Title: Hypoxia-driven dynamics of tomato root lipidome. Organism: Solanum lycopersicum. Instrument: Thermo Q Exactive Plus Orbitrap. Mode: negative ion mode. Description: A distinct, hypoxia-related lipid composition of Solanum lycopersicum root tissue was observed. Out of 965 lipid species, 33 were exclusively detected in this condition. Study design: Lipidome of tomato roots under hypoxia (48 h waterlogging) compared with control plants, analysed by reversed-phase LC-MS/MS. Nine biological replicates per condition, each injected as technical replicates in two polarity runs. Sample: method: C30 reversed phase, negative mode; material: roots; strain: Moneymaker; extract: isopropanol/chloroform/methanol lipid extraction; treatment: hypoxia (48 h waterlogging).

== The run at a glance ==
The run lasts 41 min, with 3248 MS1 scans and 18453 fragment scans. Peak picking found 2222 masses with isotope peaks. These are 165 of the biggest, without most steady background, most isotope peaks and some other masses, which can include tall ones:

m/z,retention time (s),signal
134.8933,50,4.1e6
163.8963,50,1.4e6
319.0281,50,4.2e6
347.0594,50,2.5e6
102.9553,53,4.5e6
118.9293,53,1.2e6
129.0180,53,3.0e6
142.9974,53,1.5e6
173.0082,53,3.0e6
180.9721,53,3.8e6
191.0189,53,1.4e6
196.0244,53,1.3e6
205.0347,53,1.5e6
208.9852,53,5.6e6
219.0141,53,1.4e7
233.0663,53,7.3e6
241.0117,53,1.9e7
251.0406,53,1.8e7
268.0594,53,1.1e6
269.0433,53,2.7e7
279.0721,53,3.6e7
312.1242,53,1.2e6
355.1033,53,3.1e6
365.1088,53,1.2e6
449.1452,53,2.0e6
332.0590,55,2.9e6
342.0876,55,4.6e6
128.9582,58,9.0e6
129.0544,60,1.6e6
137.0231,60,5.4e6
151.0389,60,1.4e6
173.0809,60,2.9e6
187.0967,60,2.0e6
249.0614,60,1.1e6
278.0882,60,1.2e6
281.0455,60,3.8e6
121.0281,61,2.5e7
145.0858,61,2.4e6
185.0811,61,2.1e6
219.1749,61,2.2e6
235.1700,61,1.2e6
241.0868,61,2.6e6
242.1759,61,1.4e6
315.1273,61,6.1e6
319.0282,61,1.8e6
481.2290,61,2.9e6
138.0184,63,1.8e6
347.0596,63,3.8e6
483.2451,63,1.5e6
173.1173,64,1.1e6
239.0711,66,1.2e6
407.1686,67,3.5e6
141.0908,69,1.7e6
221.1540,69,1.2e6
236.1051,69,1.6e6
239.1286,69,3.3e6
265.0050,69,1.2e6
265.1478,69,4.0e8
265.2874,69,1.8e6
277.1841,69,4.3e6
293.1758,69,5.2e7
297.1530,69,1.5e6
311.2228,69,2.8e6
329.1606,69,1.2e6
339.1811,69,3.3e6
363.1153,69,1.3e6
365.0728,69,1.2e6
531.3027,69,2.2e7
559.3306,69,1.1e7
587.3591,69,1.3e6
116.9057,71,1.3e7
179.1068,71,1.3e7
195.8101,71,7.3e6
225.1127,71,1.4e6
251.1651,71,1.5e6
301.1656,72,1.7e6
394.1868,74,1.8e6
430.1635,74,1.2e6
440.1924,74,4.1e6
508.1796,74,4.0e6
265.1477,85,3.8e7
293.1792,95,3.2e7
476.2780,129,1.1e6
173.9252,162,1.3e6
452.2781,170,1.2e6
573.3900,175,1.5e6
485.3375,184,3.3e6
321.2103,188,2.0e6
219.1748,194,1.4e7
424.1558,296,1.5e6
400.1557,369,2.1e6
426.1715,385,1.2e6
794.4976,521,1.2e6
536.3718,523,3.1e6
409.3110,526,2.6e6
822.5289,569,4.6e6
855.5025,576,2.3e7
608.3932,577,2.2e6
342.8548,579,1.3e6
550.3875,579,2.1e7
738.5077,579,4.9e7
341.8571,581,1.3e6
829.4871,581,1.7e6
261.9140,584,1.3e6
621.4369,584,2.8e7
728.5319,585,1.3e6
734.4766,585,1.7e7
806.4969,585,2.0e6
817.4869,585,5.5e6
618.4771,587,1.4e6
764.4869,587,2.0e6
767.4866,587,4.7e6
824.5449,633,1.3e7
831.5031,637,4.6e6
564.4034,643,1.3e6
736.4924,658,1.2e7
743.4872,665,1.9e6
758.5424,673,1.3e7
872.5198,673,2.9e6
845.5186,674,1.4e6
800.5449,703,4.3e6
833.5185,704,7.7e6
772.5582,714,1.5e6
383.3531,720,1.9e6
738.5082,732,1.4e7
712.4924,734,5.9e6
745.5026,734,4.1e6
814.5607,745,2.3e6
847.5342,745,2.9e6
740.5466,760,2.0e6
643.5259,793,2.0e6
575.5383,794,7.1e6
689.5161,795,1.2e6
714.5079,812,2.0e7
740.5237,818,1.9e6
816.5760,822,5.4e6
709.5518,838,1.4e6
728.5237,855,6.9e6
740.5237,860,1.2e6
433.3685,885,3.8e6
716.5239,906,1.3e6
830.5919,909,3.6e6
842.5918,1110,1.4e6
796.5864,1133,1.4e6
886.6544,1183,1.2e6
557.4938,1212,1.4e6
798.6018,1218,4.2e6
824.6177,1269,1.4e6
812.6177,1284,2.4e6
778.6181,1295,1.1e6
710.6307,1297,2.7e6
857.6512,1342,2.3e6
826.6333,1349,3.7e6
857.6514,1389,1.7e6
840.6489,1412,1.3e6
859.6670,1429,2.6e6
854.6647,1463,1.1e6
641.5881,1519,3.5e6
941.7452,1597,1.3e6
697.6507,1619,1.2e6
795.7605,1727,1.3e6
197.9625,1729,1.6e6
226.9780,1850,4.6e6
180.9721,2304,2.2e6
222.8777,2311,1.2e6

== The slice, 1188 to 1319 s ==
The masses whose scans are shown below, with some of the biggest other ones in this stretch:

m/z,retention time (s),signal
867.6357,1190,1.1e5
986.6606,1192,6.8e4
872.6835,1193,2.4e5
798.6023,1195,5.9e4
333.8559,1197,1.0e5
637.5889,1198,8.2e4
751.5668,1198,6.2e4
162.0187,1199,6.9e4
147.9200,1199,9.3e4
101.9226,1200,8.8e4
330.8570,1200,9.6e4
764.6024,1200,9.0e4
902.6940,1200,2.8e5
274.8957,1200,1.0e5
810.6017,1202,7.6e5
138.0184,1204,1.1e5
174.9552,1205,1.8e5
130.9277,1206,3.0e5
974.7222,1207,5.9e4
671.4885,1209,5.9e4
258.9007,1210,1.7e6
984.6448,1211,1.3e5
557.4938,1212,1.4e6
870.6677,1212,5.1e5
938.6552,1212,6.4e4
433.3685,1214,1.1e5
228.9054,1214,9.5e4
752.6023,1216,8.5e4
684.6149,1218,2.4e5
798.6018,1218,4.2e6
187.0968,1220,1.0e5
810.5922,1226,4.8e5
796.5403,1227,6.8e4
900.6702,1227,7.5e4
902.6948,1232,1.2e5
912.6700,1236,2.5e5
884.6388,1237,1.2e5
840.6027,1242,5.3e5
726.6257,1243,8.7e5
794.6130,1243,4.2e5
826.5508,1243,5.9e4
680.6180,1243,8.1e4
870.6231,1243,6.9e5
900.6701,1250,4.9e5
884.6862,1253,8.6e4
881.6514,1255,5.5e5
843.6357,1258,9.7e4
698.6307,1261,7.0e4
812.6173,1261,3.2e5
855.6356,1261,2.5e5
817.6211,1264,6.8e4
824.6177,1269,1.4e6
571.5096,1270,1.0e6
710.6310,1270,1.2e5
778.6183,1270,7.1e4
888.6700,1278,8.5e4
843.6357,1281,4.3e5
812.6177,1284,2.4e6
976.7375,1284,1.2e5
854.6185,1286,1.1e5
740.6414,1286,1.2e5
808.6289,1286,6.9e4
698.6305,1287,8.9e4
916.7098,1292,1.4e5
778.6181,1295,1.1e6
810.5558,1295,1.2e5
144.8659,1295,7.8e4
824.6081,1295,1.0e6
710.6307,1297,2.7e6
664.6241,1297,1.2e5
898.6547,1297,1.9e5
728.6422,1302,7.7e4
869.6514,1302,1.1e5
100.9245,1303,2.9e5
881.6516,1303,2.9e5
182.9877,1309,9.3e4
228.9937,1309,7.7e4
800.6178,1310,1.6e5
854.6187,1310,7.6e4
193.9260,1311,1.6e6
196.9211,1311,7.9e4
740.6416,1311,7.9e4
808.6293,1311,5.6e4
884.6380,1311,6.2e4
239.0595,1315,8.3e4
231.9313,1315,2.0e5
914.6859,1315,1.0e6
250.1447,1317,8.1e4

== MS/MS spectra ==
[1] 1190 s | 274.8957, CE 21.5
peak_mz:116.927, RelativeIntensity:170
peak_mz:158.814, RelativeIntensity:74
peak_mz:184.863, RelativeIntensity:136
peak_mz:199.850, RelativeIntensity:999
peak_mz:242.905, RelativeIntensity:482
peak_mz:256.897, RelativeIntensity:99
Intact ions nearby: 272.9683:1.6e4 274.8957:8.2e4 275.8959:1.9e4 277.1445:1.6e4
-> Reads as inorganic or metal-containing ion. Confidence 0.80.

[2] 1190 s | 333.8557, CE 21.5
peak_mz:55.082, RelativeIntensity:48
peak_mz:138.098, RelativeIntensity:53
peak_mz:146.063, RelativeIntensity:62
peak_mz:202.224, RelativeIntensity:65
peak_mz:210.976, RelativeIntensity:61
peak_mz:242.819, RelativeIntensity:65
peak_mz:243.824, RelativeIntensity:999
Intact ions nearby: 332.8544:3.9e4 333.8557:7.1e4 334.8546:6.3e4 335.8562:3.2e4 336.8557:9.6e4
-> Reads as inorganic or metal-containing ion. This scan alone may not settle the call. Confidence 0.78.

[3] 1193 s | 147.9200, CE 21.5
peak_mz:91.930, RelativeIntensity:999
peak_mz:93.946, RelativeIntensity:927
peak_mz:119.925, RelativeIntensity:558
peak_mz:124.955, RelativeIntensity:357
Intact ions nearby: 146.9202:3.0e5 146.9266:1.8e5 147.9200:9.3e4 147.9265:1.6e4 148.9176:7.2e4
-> Reads as inorganic or metal-containing ion. This scan alone may not settle the call. Confidence 0.78.

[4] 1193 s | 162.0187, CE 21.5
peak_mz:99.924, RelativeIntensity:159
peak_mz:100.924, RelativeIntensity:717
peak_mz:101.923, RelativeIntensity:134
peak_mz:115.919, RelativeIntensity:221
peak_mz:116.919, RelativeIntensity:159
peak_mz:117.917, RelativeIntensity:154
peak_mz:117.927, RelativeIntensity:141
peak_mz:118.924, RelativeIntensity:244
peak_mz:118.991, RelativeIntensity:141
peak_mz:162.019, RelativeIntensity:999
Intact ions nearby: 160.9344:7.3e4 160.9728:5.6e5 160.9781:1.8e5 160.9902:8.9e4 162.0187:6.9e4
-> Reads as inorganic or metal-containing ion. Confidence 0.80. The spectrum may be mixed.

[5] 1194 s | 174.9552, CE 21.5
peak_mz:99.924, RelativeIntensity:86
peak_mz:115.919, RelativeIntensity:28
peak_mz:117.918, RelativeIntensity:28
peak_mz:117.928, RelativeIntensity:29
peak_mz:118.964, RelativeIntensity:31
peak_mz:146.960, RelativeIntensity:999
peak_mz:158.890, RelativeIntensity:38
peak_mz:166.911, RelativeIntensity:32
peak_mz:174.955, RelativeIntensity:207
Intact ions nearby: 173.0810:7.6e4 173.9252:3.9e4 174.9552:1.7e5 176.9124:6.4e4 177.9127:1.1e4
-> Reads as inorganic or metal-containing ion. Confidence 0.80.

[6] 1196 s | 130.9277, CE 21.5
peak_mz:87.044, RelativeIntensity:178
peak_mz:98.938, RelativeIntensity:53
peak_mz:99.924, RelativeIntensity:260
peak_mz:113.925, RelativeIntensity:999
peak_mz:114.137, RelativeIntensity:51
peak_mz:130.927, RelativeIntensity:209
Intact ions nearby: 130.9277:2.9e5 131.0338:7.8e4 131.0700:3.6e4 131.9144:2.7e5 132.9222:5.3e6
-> Reads as inorganic or metal-containing ion. Confidence 0.80.

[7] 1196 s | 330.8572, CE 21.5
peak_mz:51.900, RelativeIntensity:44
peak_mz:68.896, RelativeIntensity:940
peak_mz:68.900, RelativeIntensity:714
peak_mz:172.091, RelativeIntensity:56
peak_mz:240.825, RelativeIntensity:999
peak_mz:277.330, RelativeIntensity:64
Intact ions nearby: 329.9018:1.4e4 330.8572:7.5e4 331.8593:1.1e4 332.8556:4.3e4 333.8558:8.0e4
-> Reads as inorganic or metal-containing ion. Confidence 0.80.

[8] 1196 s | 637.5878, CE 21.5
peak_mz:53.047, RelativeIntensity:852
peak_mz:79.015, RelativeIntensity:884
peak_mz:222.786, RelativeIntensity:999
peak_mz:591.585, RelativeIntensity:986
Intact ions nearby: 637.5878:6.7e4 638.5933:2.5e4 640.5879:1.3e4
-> Tentative composition C39H77N2O4-. This scan alone may not settle the call.

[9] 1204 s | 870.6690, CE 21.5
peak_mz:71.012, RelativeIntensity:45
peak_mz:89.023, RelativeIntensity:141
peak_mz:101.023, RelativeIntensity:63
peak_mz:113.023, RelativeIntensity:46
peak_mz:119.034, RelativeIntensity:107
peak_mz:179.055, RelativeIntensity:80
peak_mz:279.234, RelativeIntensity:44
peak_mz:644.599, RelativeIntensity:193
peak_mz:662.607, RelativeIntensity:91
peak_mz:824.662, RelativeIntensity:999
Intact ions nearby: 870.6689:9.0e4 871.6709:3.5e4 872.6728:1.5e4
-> Composition C49H92NO11-; not identified further. Confidence 1.00.
Annotated peaks: 824.662 = C48H90NO9- (CH2O2 lost) | 662.607 = C42H80NO4- | 644.599 = C42H78NO3-

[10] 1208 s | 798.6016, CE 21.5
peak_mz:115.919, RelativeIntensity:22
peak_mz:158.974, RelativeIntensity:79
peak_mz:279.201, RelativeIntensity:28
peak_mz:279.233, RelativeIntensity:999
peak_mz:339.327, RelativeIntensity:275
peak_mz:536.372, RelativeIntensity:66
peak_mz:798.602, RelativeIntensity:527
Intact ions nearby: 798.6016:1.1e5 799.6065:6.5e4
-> C45H85NO8P-; most likely C45H86NO8P as [M-H]-. No structure assigned. Confidence 0.97. Likely class: Glycerophospholipids.
Annotated peaks: 798.602 = C45H85NO8P- (precursor) | 536.372 = C27H55NO7P- | 339.327 = C22H43O2- | 279.233 = C18H31O2-

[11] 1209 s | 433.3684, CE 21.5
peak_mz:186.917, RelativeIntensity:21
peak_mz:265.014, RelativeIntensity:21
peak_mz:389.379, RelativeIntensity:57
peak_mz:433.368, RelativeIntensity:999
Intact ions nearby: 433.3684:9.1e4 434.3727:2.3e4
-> Composition C28H49O3-; not identified further. Confidence 0.97.
Annotated peaks: 433.368 = C28H49O3- (precursor) | 389.379 = C27H49O- (CO2 lost)

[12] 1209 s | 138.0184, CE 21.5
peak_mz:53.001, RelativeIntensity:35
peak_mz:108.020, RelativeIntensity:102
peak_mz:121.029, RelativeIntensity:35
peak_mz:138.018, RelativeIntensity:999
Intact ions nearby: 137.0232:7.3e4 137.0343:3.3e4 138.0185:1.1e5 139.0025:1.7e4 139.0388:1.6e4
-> Reads as inorganic or metal-containing ion. This scan alone may not settle the call. Confidence 0.78.

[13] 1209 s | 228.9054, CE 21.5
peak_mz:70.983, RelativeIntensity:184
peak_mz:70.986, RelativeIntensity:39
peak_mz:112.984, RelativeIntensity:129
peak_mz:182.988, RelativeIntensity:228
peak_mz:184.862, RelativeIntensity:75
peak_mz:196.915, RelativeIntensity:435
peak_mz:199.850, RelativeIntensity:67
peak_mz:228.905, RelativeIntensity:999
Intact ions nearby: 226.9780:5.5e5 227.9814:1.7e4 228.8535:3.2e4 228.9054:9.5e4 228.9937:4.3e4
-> Reads as inorganic or metal-containing ion. Confidence 0.80.

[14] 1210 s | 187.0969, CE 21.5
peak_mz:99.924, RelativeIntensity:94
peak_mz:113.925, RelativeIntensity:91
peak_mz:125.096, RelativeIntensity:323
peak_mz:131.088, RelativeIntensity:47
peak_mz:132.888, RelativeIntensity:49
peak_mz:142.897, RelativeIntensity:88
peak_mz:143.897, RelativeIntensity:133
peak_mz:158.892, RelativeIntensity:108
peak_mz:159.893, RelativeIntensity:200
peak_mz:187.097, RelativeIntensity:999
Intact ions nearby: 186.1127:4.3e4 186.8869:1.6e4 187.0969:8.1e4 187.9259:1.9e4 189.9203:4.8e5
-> Reads as inorganic or metal-containing ion. This scan alone may not settle the call. Confidence 0.78.

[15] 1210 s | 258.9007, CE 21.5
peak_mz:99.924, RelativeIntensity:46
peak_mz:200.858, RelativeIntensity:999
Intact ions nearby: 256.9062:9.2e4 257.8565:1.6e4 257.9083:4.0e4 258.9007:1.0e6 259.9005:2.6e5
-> Reads as inorganic or metal-containing ion. This scan alone may not settle the call. Confidence 0.78.

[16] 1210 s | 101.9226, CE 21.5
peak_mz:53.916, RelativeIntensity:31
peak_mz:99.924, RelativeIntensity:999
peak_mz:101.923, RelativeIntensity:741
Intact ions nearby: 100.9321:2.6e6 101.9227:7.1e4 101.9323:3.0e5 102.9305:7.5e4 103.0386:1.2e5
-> Reads as inorganic or metal-containing ion. This scan alone may not settle the call. Confidence 0.78. The spectrum may be mixed.

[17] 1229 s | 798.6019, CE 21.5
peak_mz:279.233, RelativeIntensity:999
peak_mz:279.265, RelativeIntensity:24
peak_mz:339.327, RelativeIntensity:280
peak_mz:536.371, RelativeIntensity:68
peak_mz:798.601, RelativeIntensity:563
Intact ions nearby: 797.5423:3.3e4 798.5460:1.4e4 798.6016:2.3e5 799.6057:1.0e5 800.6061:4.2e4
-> C45H85NO8P-; most likely C45H86NO8P as [M-H]-. No structure assigned. Confidence 0.98.
Annotated peaks: 798.601 = C45H85NO8P- (precursor) | 536.371 = C27H55NO7P- | 339.327 = C22H43O2- | 279.233 = C18H31O2-

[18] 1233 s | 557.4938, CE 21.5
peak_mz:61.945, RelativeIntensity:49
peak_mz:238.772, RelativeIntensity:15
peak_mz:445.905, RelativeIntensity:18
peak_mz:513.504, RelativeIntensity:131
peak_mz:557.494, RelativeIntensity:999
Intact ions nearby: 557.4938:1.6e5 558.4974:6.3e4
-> Composition C37H65O3-; not identified further. Confidence 0.96.
Annotated peaks: 557.494 = C37H65O3- (precursor) | 513.504 = C36H65O- (CO2 lost)

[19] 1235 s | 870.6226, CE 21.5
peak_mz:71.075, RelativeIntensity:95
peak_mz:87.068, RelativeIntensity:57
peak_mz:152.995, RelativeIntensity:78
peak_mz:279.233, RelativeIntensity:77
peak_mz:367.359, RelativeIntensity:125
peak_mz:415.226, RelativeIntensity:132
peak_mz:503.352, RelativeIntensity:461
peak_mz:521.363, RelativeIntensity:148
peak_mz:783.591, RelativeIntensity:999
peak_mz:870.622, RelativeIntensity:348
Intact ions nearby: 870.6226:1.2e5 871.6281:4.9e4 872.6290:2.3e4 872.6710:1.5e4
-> C48H89NO10P-; most likely C48H90NO10P as [M-H]-. No structure assigned. Confidence 0.99. Likely class: Glycerophospholipids.
Annotated peaks: 870.622 = C48H89NO10P- (precursor) | 783.591 = C45H84O8P- (C3H5NO2 lost) | 521.363 = C30H52NO4P-• | 503.352 = C30H50NO3P-• | 415.226 = C21H36O6P- | 367.359 = C24H47O2- | 279.233 = C18H31O2-

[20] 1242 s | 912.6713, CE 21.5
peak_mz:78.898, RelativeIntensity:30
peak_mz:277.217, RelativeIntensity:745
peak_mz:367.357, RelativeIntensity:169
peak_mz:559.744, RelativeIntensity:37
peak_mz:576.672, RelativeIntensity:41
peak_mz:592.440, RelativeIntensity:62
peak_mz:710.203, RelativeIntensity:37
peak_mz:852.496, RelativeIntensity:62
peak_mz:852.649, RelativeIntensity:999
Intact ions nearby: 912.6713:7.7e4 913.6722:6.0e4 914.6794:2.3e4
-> Fragments are those of a phosphatidylcholine. Mass fits PC 18:3_24:0, C50H94NO8P, as [M+HCOO]-. Chain lengths come from the fragments; sn-positions and double-bond positions are open.
Annotated peaks: 852.649 = C49H91NO8P- (C2H4O2 lost) | 367.357 = C24H47O2- | 277.217 = C18H29O2-

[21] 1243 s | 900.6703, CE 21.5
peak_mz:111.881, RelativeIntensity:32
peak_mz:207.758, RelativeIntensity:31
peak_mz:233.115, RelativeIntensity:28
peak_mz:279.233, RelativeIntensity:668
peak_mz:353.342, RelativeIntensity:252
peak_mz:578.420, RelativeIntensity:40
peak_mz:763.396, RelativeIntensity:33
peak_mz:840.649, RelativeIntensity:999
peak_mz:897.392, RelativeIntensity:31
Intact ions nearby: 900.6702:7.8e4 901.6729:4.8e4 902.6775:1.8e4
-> [M+HCOO]- of PC 18:2_23:0, C49H94NO8P (rule-based lipid annotation).
Annotated peaks: 840.649 = C48H91NO8P- (C2H4O2 lost) | 353.342 = C23H45O2- | 279.233 = C18H31O2-

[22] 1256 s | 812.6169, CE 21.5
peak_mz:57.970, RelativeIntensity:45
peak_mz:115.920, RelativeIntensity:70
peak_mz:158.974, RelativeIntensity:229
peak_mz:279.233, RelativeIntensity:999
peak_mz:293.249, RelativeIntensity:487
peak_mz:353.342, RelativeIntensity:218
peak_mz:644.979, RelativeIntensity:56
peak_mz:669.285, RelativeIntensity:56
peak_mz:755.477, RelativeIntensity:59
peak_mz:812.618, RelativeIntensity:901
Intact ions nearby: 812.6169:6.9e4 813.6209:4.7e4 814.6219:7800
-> C46H87NO8P-; most likely C46H88NO8P as [M-H]-. No structure assigned. Confidence 0.96. Likely class: Glycerophospholipids.
Annotated peaks: 812.618 = C46H87NO8P- (precursor) | 353.342 = C23H45O2- | 293.249 = C19H33O2- | 279.233 = C18H31O2-

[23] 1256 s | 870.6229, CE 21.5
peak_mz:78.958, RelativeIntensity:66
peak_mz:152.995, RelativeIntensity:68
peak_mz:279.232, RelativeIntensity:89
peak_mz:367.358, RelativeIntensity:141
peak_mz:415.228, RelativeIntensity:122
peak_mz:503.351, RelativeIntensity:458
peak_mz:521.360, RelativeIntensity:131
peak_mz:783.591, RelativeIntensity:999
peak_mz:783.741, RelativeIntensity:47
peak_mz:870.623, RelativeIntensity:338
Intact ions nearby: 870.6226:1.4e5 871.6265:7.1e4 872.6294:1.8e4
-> Composition C48H89NO10P-; not identified further. Confidence 0.99.
Annotated peaks: 870.623 = C48H89NO10P- (precursor) | 783.591 = C45H84O8P- (C3H5NO2 lost) | 521.360 = C27H54O7P- | 503.351 = C27H52O6P- | 415.228 = C28H31O3- | 367.358 = C24H47O2- | 279.232 = C18H31O2-

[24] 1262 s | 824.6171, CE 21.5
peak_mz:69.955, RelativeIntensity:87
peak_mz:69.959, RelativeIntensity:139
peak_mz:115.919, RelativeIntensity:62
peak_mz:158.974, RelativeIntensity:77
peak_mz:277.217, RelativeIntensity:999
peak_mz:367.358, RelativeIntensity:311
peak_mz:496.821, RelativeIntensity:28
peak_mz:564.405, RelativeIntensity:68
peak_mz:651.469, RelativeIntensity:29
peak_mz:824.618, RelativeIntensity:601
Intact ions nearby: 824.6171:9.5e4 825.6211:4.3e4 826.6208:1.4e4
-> C47H87NO8P-; most likely C47H88NO8P as [M-H]-. No structure assigned. Confidence 0.98. Likely class: Glycerophospholipids.
Annotated peaks: 824.618 = C47H87NO8P- (precursor) | 367.358 = C24H47O2- | 277.217 = C18H29O2-

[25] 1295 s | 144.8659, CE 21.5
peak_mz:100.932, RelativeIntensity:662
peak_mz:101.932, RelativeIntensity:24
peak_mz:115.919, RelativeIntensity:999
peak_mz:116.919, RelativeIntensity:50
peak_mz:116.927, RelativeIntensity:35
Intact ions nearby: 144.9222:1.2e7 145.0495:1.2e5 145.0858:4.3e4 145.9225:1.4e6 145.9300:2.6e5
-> Reads as inorganic or metal-containing ion. Confidence 0.80. The spectrum may be mixed.

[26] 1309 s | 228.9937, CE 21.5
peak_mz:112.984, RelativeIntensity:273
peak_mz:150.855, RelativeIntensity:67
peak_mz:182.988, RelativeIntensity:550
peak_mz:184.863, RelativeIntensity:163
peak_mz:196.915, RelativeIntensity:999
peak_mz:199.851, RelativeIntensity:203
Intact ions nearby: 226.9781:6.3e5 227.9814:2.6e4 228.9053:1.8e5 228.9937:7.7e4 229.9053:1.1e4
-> Reads as inorganic or metal-containing ion. Confidence 0.80. The spectrum may be mixed.

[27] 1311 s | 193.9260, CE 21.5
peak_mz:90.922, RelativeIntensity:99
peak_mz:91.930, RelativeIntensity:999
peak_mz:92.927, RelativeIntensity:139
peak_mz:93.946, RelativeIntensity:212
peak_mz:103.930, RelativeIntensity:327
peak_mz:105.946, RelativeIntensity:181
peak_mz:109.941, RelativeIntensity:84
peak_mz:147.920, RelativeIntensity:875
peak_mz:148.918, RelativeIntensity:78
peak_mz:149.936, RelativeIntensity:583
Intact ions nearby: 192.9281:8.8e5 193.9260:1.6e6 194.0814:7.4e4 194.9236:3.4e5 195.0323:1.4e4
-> Reads as inorganic or metal-containing ion. Confidence 0.80.

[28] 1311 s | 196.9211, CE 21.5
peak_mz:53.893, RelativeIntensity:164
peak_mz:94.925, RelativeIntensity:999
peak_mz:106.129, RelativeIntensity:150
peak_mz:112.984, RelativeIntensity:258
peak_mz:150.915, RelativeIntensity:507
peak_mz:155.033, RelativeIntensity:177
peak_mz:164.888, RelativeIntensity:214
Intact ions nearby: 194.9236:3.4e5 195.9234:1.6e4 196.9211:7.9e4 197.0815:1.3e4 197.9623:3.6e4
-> Reads as inorganic or metal-containing ion. This scan alone may not settle the call. Confidence 0.78.

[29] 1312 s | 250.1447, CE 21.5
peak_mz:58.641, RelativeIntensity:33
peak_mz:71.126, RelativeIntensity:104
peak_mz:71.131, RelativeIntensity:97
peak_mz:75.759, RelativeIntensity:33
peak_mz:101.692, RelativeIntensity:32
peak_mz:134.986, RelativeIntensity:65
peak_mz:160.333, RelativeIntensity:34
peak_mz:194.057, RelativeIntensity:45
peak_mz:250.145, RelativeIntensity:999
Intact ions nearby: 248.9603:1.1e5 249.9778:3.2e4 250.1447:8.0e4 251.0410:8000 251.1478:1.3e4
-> Reads as inorganic or metal-containing ion. This scan alone may not settle the call. Confidence 0.78.

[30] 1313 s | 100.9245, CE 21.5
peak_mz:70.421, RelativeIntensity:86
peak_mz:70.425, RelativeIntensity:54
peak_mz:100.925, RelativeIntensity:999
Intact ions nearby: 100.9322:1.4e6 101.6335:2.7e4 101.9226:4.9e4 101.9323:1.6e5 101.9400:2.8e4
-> Reads as inorganic or metal-containing ion. This scan alone may not settle the call. Confidence 0.78. The spectrum may be mixed.

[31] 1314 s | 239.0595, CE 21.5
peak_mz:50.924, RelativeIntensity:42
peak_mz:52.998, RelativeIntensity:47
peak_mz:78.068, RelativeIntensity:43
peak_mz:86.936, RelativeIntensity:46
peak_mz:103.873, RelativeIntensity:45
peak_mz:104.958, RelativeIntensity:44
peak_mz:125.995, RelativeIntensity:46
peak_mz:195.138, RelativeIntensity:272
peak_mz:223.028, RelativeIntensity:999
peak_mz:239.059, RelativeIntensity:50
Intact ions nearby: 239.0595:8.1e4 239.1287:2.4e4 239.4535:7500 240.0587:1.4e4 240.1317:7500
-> Formula candidates: C8H15O6S- 0.43.

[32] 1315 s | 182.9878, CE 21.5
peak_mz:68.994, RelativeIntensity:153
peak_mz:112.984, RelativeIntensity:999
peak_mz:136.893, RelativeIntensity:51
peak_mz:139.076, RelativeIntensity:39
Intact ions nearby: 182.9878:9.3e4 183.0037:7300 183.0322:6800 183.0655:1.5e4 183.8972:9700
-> Reads as inorganic or metal-containing ion. This scan alone may not settle the call. Confidence 0.78.

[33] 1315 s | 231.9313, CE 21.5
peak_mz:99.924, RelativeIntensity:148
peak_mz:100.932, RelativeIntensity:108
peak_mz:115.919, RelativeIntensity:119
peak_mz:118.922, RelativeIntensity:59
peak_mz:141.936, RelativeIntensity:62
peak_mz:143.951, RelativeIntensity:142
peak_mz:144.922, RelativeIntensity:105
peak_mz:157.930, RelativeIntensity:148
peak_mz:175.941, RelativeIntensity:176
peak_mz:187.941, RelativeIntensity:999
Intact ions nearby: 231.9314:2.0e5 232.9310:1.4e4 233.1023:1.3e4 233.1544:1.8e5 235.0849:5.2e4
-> Reads as inorganic or metal-containing ion. Confidence 0.80.

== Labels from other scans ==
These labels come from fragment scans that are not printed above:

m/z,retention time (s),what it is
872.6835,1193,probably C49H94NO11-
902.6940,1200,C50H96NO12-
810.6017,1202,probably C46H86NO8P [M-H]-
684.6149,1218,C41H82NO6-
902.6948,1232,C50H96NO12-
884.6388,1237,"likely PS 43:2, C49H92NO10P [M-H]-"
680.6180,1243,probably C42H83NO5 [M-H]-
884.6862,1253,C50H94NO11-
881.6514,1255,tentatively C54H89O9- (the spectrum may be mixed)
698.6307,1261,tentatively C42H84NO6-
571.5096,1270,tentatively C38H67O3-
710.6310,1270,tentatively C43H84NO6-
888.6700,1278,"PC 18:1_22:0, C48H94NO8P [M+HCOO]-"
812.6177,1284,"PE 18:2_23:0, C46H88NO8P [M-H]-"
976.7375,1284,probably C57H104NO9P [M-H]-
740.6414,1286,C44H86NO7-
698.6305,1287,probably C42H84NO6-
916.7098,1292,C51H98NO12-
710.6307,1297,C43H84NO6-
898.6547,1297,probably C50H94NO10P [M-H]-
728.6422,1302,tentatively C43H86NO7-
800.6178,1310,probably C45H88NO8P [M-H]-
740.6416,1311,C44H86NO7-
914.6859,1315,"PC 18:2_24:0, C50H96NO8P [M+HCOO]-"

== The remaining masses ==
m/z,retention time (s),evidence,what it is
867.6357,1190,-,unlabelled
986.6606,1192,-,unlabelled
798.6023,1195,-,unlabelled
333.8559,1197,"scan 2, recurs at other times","probably an inorganic or metal-containing ion (perhaps background, or a peak's tail)"
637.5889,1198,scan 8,tentatively C39H77N2O4-
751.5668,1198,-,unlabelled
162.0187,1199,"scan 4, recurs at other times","probably an inorganic or metal-containing ion (perhaps background, or a peak's tail)"
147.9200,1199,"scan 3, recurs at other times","probably an inorganic or metal-containing ion (perhaps background, or a peak's tail)"
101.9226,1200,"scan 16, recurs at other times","probably an inorganic or metal-containing ion (perhaps background, or a peak's tail)"
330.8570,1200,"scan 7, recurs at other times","probably an inorganic or metal-containing ion (perhaps background, or a peak's tail)"
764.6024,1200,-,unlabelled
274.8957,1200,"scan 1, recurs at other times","probably an inorganic or metal-containing ion (perhaps background, or a peak's tail)"
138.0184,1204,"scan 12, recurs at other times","probably an inorganic or metal-containing ion (perhaps background, or a peak's tail)"
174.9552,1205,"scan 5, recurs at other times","probably an inorganic or metal-containing ion (perhaps background, or a peak's tail)"
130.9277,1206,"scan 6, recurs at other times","probably an inorganic or metal-containing ion (perhaps background, or a peak's tail)"
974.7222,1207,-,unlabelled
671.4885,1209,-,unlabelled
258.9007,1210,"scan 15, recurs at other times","probably an inorganic or metal-containing ion (perhaps background, or a peak's tail)"
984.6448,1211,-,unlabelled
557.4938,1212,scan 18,C37H65O3-
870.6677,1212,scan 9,C49H92NO11-
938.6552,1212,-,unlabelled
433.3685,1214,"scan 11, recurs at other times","C28H49O3- (perhaps background, or a peak's tail)"
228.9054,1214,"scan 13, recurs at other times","probably an inorganic or metal-containing ion (perhaps background, or a peak's tail)"
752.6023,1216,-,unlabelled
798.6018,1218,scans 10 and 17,probably C45H86NO8P [M-H]-
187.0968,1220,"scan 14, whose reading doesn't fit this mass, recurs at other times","unlabelled (perhaps background, or a peak's tail)"
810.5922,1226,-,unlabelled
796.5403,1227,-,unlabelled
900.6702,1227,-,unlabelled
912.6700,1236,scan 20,"PC 18:3_24:0, C50H94NO8P [M+HCOO]-"
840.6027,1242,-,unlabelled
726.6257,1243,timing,probably [M+HCOO]- of the molecule that gives 680.6180 (C42H83NO5)
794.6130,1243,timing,probably [M+CF3COO]- of the molecule that gives 680.6180 (C42H83NO5)
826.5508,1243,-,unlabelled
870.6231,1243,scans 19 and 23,probably C48H90NO10P [M-H]-
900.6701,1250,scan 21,"PC 18:2_23:0, C49H94NO8P [M+HCOO]-"
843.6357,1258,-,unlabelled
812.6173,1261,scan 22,probably C46H88NO8P [M-H]-
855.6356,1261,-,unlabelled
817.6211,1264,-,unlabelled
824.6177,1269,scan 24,probably C47H88NO8P [M-H]-
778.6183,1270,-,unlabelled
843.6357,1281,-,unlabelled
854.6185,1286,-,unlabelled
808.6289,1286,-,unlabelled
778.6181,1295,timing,probably [M+HCOO+HCOONa]- of the molecule that gives 710.6307 (C42H83NO4)
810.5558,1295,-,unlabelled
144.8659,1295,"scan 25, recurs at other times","probably an inorganic or metal-containing ion (perhaps background, or a peak's tail)"
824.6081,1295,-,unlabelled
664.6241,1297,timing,probably [M-H]- of the molecule that gives 710.6307 (C42H83NO4)
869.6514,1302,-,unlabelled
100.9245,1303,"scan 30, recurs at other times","probably an inorganic or metal-containing ion (perhaps background, or a peak's tail)"
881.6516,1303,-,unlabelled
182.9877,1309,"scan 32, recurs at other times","probably an inorganic or metal-containing ion (perhaps background, or a peak's tail)"
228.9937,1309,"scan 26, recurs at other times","probably an inorganic or metal-containing ion (perhaps background, or a peak's tail)"
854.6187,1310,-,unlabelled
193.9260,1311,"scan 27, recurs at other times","probably an inorganic or metal-containing ion (perhaps background, or a peak's tail)"
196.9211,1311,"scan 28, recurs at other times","probably an inorganic or metal-containing ion (perhaps background, or a peak's tail)"
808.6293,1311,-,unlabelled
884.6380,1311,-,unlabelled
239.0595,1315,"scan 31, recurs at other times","unlabelled (perhaps background, or a peak's tail)"
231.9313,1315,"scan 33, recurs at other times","probably an inorganic or metal-containing ion (perhaps background, or a peak's tail)"
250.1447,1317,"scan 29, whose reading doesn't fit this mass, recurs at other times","unlabelled (perhaps background, or a peak's tail)"

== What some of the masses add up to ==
- At 1243 s, 3 masses probably come from one molecule, C42H83NO5: 680.6180 [M-H]-, 726.6257 [M+HCOO]- and 794.6130 [M+CF3COO]-.
- At 1297 s, 3 masses probably come from one molecule, C42H83NO4: 710.6307 [M+HCOO]-, 664.6241 [M-H]- and 778.6181 [M+HCOO+HCOONa]-.